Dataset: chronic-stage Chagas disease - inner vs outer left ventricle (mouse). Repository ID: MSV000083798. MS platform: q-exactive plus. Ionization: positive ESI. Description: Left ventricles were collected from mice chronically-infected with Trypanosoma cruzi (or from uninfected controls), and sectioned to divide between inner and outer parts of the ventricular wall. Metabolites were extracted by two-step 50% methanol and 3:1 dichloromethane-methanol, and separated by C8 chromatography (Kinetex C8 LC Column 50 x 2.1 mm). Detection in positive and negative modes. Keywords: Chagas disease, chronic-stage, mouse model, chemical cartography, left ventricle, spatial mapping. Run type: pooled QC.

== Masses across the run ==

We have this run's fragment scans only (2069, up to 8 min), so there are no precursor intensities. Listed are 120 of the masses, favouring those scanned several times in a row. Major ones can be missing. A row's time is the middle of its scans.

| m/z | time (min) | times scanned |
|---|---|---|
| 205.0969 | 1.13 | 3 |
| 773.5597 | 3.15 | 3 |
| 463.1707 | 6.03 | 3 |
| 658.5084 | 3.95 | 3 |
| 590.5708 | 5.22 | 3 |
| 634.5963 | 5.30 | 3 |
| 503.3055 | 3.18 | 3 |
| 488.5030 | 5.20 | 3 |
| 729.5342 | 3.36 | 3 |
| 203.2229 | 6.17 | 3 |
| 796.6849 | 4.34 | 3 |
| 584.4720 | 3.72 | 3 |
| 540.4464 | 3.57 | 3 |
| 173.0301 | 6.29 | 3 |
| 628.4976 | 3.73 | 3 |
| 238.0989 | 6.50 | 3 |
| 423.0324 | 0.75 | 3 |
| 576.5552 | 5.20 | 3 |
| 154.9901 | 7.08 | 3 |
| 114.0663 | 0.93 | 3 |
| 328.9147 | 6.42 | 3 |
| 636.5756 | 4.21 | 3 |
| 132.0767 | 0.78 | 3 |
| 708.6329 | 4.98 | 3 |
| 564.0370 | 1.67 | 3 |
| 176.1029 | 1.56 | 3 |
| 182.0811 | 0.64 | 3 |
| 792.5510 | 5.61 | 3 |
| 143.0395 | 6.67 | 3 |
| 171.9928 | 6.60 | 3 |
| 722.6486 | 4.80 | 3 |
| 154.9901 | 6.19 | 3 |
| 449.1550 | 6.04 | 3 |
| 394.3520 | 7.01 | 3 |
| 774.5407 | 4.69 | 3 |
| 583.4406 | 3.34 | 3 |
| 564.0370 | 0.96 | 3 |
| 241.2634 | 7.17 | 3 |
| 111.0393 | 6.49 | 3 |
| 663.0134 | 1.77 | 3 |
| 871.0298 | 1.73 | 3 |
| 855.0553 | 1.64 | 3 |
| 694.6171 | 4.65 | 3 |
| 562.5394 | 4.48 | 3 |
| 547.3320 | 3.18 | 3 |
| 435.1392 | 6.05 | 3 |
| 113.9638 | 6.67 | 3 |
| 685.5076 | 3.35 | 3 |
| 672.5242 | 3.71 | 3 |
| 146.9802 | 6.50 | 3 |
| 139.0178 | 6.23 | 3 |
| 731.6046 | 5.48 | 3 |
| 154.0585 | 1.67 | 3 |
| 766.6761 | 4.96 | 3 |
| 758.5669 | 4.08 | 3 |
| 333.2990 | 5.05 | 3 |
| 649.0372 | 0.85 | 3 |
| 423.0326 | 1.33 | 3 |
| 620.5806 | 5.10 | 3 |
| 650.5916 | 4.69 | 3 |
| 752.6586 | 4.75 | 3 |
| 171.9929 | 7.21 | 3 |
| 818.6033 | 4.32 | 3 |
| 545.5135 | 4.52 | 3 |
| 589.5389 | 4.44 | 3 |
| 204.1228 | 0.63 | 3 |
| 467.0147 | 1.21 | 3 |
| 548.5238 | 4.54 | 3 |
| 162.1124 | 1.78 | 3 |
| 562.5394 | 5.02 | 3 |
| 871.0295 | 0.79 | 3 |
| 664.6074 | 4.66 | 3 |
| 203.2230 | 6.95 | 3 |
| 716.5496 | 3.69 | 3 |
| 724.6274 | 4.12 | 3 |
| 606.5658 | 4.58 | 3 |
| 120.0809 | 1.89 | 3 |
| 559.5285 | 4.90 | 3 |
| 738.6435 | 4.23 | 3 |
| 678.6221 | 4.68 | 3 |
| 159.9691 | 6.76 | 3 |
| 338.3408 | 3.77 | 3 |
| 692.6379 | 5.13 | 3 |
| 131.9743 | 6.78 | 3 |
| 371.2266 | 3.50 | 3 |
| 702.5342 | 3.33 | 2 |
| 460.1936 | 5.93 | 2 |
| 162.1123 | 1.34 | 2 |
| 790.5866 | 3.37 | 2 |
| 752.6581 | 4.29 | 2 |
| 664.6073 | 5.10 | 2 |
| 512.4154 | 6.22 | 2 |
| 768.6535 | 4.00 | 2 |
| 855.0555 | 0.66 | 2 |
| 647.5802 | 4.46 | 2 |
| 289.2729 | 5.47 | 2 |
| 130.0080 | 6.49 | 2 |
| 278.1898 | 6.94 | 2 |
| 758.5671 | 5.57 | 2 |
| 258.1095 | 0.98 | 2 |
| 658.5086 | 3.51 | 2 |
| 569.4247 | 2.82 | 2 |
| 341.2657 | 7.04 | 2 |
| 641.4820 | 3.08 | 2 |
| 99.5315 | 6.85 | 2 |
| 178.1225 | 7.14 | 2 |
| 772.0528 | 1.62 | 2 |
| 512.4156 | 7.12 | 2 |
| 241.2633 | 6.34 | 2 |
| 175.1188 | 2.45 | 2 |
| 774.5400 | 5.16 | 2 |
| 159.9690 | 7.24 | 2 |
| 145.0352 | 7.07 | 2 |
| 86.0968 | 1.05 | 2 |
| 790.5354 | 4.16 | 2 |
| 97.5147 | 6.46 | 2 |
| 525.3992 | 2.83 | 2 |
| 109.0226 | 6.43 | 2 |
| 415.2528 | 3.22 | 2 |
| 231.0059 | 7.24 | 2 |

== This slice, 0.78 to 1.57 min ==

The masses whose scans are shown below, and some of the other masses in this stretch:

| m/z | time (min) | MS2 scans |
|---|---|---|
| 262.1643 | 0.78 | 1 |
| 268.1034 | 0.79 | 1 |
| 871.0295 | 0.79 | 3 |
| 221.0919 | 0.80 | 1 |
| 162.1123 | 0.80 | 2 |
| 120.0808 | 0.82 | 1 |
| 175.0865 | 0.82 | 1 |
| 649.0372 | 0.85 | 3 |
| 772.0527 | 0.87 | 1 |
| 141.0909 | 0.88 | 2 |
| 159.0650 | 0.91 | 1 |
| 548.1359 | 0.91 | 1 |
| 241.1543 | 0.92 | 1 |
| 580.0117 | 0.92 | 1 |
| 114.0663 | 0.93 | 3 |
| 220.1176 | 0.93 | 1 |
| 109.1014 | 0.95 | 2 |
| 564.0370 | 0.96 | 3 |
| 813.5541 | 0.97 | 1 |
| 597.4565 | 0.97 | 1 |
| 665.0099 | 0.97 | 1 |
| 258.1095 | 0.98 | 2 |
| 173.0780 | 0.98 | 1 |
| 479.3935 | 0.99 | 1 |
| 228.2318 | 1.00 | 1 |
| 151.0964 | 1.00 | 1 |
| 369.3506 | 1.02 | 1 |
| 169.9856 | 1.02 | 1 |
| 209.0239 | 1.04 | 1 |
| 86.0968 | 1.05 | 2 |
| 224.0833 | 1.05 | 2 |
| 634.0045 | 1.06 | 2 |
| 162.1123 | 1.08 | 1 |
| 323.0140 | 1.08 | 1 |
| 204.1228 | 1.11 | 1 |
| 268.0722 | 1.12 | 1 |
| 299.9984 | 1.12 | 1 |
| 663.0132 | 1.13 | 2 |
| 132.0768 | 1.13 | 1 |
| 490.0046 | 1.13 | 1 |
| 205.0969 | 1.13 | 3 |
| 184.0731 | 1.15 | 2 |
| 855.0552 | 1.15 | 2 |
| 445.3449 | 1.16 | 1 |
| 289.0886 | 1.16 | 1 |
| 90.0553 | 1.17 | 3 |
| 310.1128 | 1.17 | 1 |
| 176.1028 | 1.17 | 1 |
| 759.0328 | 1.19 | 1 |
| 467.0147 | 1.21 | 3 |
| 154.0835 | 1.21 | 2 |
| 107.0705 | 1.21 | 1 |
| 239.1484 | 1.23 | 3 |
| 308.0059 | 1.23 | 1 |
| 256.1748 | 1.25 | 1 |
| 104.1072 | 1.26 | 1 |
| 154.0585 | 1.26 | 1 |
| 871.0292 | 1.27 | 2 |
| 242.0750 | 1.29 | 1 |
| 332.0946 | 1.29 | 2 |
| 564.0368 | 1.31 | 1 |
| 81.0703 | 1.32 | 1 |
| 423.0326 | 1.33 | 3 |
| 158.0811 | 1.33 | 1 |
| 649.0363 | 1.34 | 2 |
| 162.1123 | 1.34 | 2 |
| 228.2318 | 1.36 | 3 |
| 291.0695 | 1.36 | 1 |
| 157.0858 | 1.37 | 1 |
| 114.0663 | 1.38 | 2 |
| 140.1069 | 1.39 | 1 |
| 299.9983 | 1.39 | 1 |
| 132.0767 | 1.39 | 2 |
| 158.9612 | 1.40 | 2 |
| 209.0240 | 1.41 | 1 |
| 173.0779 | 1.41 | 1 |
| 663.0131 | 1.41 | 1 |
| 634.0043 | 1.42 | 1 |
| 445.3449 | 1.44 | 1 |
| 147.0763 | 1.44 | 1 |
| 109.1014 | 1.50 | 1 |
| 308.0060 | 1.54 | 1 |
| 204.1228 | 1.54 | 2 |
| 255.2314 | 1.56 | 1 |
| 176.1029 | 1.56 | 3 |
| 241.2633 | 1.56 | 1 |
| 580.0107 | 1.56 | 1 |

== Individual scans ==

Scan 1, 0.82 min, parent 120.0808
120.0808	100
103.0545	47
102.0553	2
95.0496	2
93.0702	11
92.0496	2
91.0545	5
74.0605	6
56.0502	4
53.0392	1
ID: Phenylethanolamine, C8H11NO, [M+H-H2O]+, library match (level 2). SMILES NCC(O)c1ccccc1.
Assigned peaks:
- 53.0392 C4H5+
- 91.0545 C7H7+ benzyl/tropylium
- 93.0702 C7H9+
- 103.0545 C8H7+
- 120.0808 C8H10N+ (precursor)

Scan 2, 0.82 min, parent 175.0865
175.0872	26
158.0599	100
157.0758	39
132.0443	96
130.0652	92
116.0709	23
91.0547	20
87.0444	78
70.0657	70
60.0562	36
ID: The ion is C10H11N2O+. May be an in-source fragment.
Assigned peaks:
- 70.0657 C4H8N+
- 91.0547 C7H7+
- 130.0652 C9H8N+
- 132.0443 C8H6NO+
- 157.0758 C10H9N2+
- 158.0599 C10H8NO+
- 175.0872 C10H11N2O+ (precursor)

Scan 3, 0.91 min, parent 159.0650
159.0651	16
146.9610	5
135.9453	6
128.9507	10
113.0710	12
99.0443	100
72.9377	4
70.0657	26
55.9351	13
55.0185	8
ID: Losses from the precursor: C2H4O2 to 99.0443. By mass alone: 113.0710 C5H9N2O+, 99.0443 C5H7O2+, 55.0185 C3H3O+.

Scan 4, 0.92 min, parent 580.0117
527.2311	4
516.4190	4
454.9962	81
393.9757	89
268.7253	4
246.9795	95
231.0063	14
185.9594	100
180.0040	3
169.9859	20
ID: Reads as inorganic or metal-containing ion.

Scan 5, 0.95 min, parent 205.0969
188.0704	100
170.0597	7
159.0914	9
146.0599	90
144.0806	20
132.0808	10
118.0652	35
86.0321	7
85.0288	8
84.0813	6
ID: C11H12N2O2, seen as [M+H]+. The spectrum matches Tryptophan, NC(Cc1c[nH]c2ccccc12)C(=O)O (MSI level 2). Regioisomers cannot be ruled out by MS2.
Assigned peaks:
- 118.0652 C8H8N+ (piece *c1c[nH]c2ccccc12)
- 132.0808 C9H10N+ (piece *Cc1c[nH]c2ccccc12)
- 144.0806 C10H10N+
- 146.0599 C9H8NO+
- 159.0914 C10H11N2+ tryptophan immonium
- 170.0597 C11H8NO+
- 188.0704 C11H10NO2+

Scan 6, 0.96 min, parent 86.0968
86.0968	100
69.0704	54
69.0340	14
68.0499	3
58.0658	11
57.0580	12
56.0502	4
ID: C5H12N+; most likely C5H11N as [M+H]+. No structure assigned.
Chance of each structure for C5H11N [M+H]+:
- pentan-2-imine, CCCC(C)=N: 0.15
- Piperidine, C1CCNCC1: 0.10
- none of these: 0.75
Assigned peaks:
- 56.0502 C3H6N+
- 58.0658 C3H8N+
- 69.0704 C5H9+
- 86.0968 C5H12N+ (precursor)

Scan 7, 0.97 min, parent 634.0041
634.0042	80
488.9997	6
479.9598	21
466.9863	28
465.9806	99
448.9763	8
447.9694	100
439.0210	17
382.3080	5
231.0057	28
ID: Reads as inorganic or metal-containing ion.

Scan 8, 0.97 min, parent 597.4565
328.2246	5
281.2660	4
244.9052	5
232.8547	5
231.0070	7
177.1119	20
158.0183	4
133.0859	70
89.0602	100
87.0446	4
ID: C31H65O10+; most likely C31H64O10 as [M+H]+. No structure assigned.
Chance of each structure for C31H64O10 [M+H]+:
- CCCCCCCCCCCCCOCCOCCOCCOCCOCCOCCOCCOCCOCCO: 0.15
- none of these: 0.85
Assigned peaks:
- 87.0446 C4H7O2+
- 89.0602 C4H9O2+

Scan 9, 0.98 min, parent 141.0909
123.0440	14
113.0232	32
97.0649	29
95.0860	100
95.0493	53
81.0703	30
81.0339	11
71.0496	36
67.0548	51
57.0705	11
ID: Losses from the precursor: CH2O2 to 95.0860, C2H6O to 95.0493, C2H4O2 to 81.0703. By mass alone: 97.0649 C6H9O+, 95.0860 C7H11+, 95.0493 C6H7O+, 81.0703 C6H9+, 81.0339 C5H5O+, 71.0496 C4H7O+, 67.0548 C5H7+, 57.0705 C4H9+.

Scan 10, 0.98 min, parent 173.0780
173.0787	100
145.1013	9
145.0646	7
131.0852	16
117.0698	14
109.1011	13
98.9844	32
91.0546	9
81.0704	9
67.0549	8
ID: The ion is C6H14NaO4+. This ion alone may not settle the call.

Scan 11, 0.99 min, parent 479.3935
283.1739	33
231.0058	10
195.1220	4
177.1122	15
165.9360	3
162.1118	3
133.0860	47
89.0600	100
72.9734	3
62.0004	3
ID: C26H55O7+; most likely C26H54O7 as [M+H]+. No structure assigned.
Chance of each structure for C26H54O7 [M+H]+:
- 3,6,9,12,15,18-Hexaoxadotriacontan-1-ol, CCCCCCCCCCCCCCOCCOCCOCCOCCOCCOCCO: 0.29
- CCCCCCCCCCCCC(C)OCCOCCOCCOCCOCCOCCO (in silico): 0.05
- none of these: 0.66

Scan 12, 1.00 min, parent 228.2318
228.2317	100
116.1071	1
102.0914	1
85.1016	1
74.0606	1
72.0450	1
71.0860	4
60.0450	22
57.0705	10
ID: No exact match. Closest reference: 1-Dodecyl-2-pyrrolidinone, CCCCCCCCCCCCN1CCCC1=O ([M+H]+ 254.2478), shifted by -26.0157 (-C2H2). That gives C14H29NO ([M+H]+). Suggests C2H2 fewer.
Assigned peaks:
- 57.0705 C4H9+
- 60.0450 C2H6NO+
- 71.0860 C5H11+
- 72.0450 C3H6NO+
- 85.1016 C6H13+
- 102.0914 C5H12NO+
- 116.1071 C6H14NO+
- 228.2317 C14H30NO+ (precursor)

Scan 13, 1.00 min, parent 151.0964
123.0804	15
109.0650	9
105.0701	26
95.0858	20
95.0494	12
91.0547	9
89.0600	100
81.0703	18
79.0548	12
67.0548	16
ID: C6H15O4+; most likely C6H14O4 as [M+H]+. No structure assigned.
Chance of each structure for C6H14O4 [M+H]+:
- Triethylene glycol, OCCOCCOCCO: 0.62
- none of these: 0.38
Assigned peaks:
- 67.0548 C5H7+
- 79.0548 C6H7+
- 89.0600 C4H9O2+

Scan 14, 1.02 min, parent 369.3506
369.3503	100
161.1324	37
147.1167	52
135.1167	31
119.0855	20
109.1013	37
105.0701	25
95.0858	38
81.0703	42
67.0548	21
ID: The ion is C27H45+.
Assigned peaks:
- 67.0548 C5H7+
- 81.0703 C6H9+
- 95.0858 C7H11+
- 105.0701 C8H9+
- 109.1013 C8H13+
- 119.0855 C9H11+
- 135.1167 C10H15+
- 147.1167 C11H15+
- 161.1324 C12H17+
- 369.3503 C27H45+ (precursor)

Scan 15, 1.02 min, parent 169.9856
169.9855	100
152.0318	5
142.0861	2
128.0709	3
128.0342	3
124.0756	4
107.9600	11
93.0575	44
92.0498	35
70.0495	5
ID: Not annotated.

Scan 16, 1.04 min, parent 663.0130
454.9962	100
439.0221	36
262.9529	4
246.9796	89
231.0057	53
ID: Formula candidates: C28H17NaO16P+ 0.24; C23H21O19P2+ 0.15.

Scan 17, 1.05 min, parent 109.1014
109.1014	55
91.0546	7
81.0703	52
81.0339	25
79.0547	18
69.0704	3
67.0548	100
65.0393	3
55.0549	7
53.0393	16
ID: The ion is C8H13+.
Assigned peaks:
- 53.0393 C4H5+
- 55.0549 C4H7+
- 67.0548 C5H7+
- 79.0547 C6H7+
- 81.0703 C6H9+
- 109.1014 C8H13+ (precursor)

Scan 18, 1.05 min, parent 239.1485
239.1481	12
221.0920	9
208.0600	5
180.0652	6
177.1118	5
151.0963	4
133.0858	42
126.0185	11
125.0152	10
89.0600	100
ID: [M+H]+ of C10H22O6; probably pentaethylene glycol, OCCOCCOCCOCCOCCO or a near isomer. Likely class: Organooxygen compounds.
Chance of each structure for C10H22O6 [M+H]+:
- pentaethylene glycol, OCCOCCOCCOCCOCCO: 0.41
- none of these: 0.59
Assigned peaks:
- 89.0600 C4H9O2+
- 239.1481 C10H23O6+ (precursor)

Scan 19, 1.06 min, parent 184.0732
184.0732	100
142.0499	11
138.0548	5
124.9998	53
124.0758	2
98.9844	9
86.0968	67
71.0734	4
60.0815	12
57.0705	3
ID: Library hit: Phosphocholine; C5H14NO4P; [M+H]+; C[N+](C)(C)CCOP(=O)([O-])O.
Assigned peaks:
- 60.0815 C3H10N+ protonated trimethylamine
- 86.0968 C5H12N+
- 98.9844 H4O4P+
- 124.9998 C2H6O4P+
- 184.0732 C5H15NO4P+ (precursor)

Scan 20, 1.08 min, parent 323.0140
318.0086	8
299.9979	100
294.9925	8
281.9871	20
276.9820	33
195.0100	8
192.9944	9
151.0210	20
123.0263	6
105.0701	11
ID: Reads as iron adduct ion (FeC12H15N2O3S+).

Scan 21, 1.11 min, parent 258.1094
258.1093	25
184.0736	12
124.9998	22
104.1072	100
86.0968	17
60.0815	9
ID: [M]+ of Glycero-3-phosphocholine (C8H21NO6P); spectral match. C[N+](C)(C)CCOP(=O)(O)OCC(O)CO Stereochemistry is not determined.
Assigned peaks:
- 60.0815 C3H10N+
- 86.0968 C5H12N+
- 104.1072 C5H14NO+
- 124.9998 C2H6O4P+
- 184.0736 C5H15NO4P+
- 258.1093 C8H21NO6P+ (precursor)

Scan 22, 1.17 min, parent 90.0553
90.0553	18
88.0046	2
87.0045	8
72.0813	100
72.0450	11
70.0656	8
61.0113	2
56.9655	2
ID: The ion is C3H8NO2+. May be an in-source fragment. Some main peaks are unassigned, so the spectrum may be mixed.

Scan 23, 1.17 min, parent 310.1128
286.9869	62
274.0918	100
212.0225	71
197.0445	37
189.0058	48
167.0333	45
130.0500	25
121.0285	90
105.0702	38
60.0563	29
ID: [M+H]+ of C11H19NO9; probably N-acetylneuraminate, CC(=O)NC1C(O)CC(O)(C(=O)O)OC1C(O)C(O)CO or a near isomer.
Chance of each structure for C11H19NO9 [M+H]+:
- N-acetylneuraminate, CC(=O)NC1C(O)CC(O)(C(=O)O)OC1C(O)C(O)CO: 0.28
- Aceneuramic acid, CC(=O)NC(C(O)CC(=O)C(=O)O)C(O)C(O)C(O)CO: 0.14
- CC(=O)NC(C(O)C(O)CO)C1OC(O)(C(=O)O)CC1O: 0.08
- CC(=O)NC1C(O)CC2(OC1C(O)C(O)CO)OC2(O)O: 0.07
- CC(=O)NC1C(O)CC(O)(C(=O)O)OC(C(O)CO)C1O: 0.06
- none of these: 0.37
Assigned peaks:
- 105.0702 C8H9+
- 121.0285 C7H5O2+
- 130.0500 C5H8NO3+
- 167.0333 C8H7O4+
- 197.0445 C9H9O5+
- 274.0918 C11H16NO7+

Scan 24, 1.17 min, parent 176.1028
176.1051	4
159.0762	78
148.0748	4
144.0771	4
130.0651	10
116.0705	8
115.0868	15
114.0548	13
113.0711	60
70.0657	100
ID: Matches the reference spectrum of Citrulline. Formula C6H13N3O3, ion [M+H]+, structure NC(=O)NCCCC(N)C(=O)O. No standard was run, so an isomer is possible.
Assigned peaks:
- 70.0657 C4H8N+
- 113.0711 C5H9N2O+
- 114.0548 C5H8NO2+
- 115.0868 C5H11N2O+
- 116.0705 C5H10NO2+ (piece *CCCC(N)C(=O)O)
- 159.0762 C6H11N2O3+
- 176.1051 C6H14N3O3+ (precursor)

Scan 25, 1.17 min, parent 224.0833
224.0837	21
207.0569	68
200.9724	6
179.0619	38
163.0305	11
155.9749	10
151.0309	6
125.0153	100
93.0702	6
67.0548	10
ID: Tentative: Norketamine (C12H14ClNO, [M+H]+), NC1(c2ccccc2Cl)CCCCC1=O, or a close isomer.
Assigned peaks:
- 67.0548 C5H7+
- 125.0153 C7H6Cl+
- 151.0309 C9H8Cl+
- 163.0305 C10H8Cl+
- 179.0619 C11H12Cl+
- 207.0569 C12H12ClO+
- 224.0837 C12H15ClNO+ (precursor)

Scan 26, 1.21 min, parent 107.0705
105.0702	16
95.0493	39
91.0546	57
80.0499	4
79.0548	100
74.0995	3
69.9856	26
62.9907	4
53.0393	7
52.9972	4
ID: Best ion formula, uncertain: C4H11O3+. This spectrum alone may not be enough to confirm it. Some main peaks are unassigned, so the spectrum may be mixed.

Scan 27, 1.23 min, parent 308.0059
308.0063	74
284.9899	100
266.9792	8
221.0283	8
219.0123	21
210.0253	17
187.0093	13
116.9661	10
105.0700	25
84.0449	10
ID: By mass alone: 105.0700 C8H9+, 84.0449 C4H6NO+.

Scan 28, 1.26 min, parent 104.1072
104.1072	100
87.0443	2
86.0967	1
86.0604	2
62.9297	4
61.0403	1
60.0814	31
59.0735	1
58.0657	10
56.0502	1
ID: [M]+ of C5H14NO: Choline, C[N+](C)(C)CCO.
Chance of each structure for C5H14NO [M]+:
- Choline, C[N+](C)(C)CCO: 0.92
- none of these: 0.08
Assigned peaks:
- 58.0657 C3H8N+ dimethyliminium
- 60.0814 C3H10N+ protonated trimethylamine
- 104.1072 C5H14NO+ (precursor)

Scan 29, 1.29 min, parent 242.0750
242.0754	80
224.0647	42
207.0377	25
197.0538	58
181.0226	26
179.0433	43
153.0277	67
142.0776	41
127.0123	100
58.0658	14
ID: Losses from the precursor: H2O to 224.0647, H2O + NH3 to 207.0377, CH3NO to 197.0538. By mass alone: 58.0658 C3H8N+.

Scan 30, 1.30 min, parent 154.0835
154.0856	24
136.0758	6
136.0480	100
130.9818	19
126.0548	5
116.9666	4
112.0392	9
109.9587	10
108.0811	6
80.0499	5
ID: The ion is C8H12NO2+. Some main peaks are unassigned, so the spectrum may be mixed.

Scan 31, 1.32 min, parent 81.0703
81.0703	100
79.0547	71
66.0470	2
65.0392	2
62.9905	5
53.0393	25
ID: Losses from the precursor: C2H4 to 53.0393. By mass alone: 79.0547 C6H7+, 53.0393 C4H5+. Formula candidates: C6H9+ 0.58.

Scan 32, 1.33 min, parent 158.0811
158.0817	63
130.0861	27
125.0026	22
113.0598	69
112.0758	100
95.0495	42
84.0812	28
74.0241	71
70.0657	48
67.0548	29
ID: The ion is C7H12NO3+.
Assigned peaks:
- 67.0548 C5H7+
- 70.0657 C4H8N+
- 74.0241 C2H4NO2+
- 84.0812 C5H10N+
- 95.0495 C6H7O+
- 112.0758 C6H10NO+
- 113.0598 C6H9O2+
- 130.0861 C6H12NO2+
- 158.0817 C7H12NO3+ (precursor)

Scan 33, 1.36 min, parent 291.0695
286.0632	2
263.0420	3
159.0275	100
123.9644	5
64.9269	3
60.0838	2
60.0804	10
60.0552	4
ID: [M+Na]+ of C10H12N4O5; a weak lead is Inosine, O=c1nc[nH]c2c1ncn2C1OC(CO)C(O)C1O or something close to it.
Chance of each structure for C10H12N4O5 [M+Na]+:
- Inosine, O=c1nc[nH]c2c1ncn2C1OC(CO)C(O)C1O: 0.26
- O=C1N=CN=C2C1C=NN2C1OC(CO)C(O)C1O: 0.07
- 2-(hydroxymethyl)-5-(7H-purin-6-yloxy)oxolane-3,4-diol, OCC1OC(Oc2ncnc3nc[nH]c23)C(O)C1O: 0.04
- 2-(hydroxymethyl)-5-(2-hydroxypurin-9-yl)oxolane-3,4-diol, O=c1nc2c(c[nH]1)ncn2C1OC(CO)C(O)C1O: 0.03
- none of these: 0.60
Assigned peaks:
- 159.0275 C5H4N4NaO+

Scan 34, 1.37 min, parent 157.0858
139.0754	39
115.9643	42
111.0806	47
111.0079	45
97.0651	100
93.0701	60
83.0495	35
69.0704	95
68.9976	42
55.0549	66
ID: The ion is best explained as C8H13O3+.
Assigned peaks:
- 55.0549 C4H7+
- 68.9976 C3HO2+
- 69.0704 C5H9+
- 83.0495 C5H7O+
- 93.0701 C7H9+
- 97.0651 C6H9O+
- 111.0806 C7H11O+
- 139.0754 C8H11O2+

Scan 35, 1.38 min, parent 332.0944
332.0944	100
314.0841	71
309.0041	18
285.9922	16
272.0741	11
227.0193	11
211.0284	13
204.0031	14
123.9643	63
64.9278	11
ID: [M+Na]+ of C11H19NO9; a weak lead is N-acetylneuraminate, CC(=O)NC1C(O)CC(O)(C(=O)O)OC1C(O)C(O)CO or something close to it.
Chance of each structure for C11H19NO9 [M+Na]+:
- N-acetylneuraminate, CC(=O)NC1C(O)CC(O)(C(=O)O)OC1C(O)C(O)CO: 0.24
- CC(=O)N(O)C1C(O)CC(O)(C(=O)O)OC1CC(O)CO: 0.17
- CC(=O)NC(O)(CC(=O)C(=O)O)CC(O)C(O)C(O)CO: 0.10
- Aceneuramic acid, CC(=O)NC(C(O)CC(=O)C(=O)O)C(O)C(O)C(O)CO: 0.09
- CC(=O)NC1CC(O)(C(=O)O)OC(C(O)C(O)CO)C1O: 0.07
- none of these: 0.33
Assigned peaks:
- 227.0193 C9H7O7+
- 272.0741 C9H15NNaO7+
- 314.0841 C11H17NNaO8+
- 332.0944 C11H19NNaO9+ (precursor)

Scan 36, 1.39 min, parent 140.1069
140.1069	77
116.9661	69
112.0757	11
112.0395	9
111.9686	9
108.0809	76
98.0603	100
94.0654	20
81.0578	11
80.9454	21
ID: C8H14NO+; most likely C8H13NO as [M+H]+. No structure assigned.
Chance of each structure for C8H13NO [M+H]+:
- (NE)-N-[(2E,4E)-octa-2,4-dienylidene]hydroxylamine, CCCC=CC=CC=NO: 0.09
- CC1=CC(=NO)C(C)CC1 (in silico): 0.07
- CC1(C=NO)CC=CCC1: 0.05
- none of these: 0.79
Assigned peaks:
- 94.0654 C6H8N+
- 98.0603 C5H8NO+
- 108.0809 C7H10N+
- 112.0757 C6H10NO+
- 140.1069 C8H14NO+ (precursor)

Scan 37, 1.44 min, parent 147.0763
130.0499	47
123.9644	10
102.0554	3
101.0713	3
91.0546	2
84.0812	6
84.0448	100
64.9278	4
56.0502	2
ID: C5H10N2O3, seen as [M+H]+. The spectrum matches Glutamine, N=C(O)CCC(N)C(=O)O (MSI level 2). Stereochemistry is not determined.
Assigned peaks:
- 56.0502 C3H6N+
- 84.0448 C4H6NO+
- 101.0713 C4H9N2O+
- 102.0554 C4H8NO2+
- 130.0499 C5H8NO3+

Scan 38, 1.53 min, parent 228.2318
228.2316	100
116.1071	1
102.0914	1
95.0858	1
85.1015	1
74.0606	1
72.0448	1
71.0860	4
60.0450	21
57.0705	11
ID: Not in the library, but it fragments like 1-Dodecyl-2-pyrrolidinone (CCCCCCCCCCCCN1CCCC1=O) offset by -26.0157 = -C2H2. So [M+H]+ of C14H29NO. Probably C2H2 fewer; the site is not known. The formula is firmer than the structure.
Assigned peaks:
- 57.0705 C4H9+
- 60.0450 C2H6NO+
- 71.0860 C5H11+
- 72.0448 C3H6NO+
- 85.1015 C6H13+
- 102.0914 C5H12NO+
- 116.1071 C6H14NO+
- 228.2316 C14H30NO+ (precursor)

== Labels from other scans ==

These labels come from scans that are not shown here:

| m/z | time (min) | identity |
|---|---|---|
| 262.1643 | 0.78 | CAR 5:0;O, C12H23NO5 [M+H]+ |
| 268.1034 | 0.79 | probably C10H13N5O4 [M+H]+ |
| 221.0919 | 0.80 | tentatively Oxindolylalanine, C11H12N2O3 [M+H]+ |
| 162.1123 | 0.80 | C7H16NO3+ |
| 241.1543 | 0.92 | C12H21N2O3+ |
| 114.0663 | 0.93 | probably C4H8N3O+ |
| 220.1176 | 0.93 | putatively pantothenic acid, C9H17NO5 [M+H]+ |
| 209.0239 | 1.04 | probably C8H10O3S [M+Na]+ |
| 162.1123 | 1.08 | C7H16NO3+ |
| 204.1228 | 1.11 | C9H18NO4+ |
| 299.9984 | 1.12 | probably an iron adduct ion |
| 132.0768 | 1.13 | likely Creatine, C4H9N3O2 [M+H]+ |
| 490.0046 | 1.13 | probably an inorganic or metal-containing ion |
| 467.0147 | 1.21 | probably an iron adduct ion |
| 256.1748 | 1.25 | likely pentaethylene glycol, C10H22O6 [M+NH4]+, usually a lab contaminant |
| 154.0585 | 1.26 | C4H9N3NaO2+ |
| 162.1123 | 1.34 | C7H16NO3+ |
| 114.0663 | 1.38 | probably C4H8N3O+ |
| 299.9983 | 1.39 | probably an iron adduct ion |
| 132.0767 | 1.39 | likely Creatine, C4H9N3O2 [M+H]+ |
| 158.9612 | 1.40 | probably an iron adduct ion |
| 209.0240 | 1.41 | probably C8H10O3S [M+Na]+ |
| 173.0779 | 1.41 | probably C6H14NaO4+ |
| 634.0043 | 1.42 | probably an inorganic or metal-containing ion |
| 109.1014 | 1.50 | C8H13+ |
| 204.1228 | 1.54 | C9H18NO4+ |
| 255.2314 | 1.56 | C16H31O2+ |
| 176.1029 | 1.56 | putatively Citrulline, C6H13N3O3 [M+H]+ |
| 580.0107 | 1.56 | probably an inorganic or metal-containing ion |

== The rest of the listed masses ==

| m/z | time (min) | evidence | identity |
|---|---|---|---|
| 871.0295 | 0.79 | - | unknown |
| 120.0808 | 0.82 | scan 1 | putatively Phenylethanolamine, C8H11NO [M+H-H2O]+ |
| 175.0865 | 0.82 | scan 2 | C10H11N2O+ |
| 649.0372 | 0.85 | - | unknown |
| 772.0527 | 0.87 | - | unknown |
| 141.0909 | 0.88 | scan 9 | unknown |
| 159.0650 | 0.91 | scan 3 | unknown |
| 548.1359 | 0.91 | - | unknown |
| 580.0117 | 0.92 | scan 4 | probably an inorganic or metal-containing ion |
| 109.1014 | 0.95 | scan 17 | C8H13+ |
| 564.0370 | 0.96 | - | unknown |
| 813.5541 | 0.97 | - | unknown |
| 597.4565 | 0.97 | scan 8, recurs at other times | probably C31H64O10 [M+H]+ (perhaps background, or a peak's tail) |
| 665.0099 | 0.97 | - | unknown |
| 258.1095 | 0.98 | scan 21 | putatively Glycero-3-phosphocholine, C8H21NO6P [M]+ |
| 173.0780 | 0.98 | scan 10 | probably C6H14NaO4+ |
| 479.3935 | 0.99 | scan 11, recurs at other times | probably C26H54O7 [M+H]+ (perhaps background, or a peak's tail) |
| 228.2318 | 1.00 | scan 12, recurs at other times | probably C14H29NO [M+H]+ (perhaps background, or a peak's tail) |
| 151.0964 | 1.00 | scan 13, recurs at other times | probably C6H14O4 [M+H]+ (perhaps background, or a peak's tail) |
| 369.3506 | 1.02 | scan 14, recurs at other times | C27H45+ (perhaps background, or a peak's tail) |
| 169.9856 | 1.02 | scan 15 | unknown |
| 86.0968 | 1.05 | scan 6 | probably C5H11N [M+H]+ |
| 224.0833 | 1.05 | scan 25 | tentatively Norketamine or an isomer, C12H14ClNO [M+H]+ |
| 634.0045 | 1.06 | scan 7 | probably an inorganic or metal-containing ion |
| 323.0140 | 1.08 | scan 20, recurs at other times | probably an iron adduct ion (perhaps background, or a peak's tail) |
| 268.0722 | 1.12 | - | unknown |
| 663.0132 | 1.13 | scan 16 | unknown |
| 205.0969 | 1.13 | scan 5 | putatively Tryptophan, C11H12N2O2 [M+H]+ |
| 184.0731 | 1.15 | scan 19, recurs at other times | putatively Phosphocholine, C5H14NO4P [M+H]+ (perhaps background, or a peak's tail) |
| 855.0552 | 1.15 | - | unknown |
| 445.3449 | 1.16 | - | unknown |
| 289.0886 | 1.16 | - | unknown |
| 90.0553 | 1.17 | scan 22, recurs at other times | probably C3H8NO2+ (the spectrum may be mixed) (perhaps background, or a peak's tail) |
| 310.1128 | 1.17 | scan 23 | likely N-acetylneuraminate or an isomer, C11H19NO9 [M+H]+ |
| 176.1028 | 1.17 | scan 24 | putatively Citrulline, C6H13N3O3 [M+H]+ |
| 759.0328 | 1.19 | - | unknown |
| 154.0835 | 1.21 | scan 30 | probably C8H12NO2+ (the spectrum may be mixed) |
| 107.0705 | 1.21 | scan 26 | tentatively C4H11O3+ (the spectrum may be mixed) |
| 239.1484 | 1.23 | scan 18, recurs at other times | likely pentaethylene glycol or an isomer, C10H22O6 [M+H]+, usually a lab contaminant (perhaps background, or a peak's tail) |
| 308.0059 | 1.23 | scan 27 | unknown |
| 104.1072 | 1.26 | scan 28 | Choline, C5H14NO [M]+ |
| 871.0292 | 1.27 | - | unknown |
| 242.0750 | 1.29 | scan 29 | unknown |
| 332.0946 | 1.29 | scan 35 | tentatively N-acetylneuraminate or an isomer, C11H19NO9 [M+Na]+ |
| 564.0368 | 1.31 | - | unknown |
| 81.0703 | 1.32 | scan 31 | unknown |
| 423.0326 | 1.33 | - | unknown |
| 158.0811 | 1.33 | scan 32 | C7H12NO3+ |
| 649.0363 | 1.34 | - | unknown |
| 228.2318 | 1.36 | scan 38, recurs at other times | probably C14H29NO [M+H]+ (perhaps background, or a peak's tail) |
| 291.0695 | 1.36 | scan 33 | tentatively Inosine or an isomer, C10H12N4O5 [M+Na]+ |
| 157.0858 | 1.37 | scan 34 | C8H13O3+ |
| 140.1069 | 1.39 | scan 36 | probably C8H13NO [M+H]+ |
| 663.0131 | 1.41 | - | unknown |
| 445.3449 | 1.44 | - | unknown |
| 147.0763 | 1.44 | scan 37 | putatively Glutamine, C5H10N2O3 [M+H]+ |
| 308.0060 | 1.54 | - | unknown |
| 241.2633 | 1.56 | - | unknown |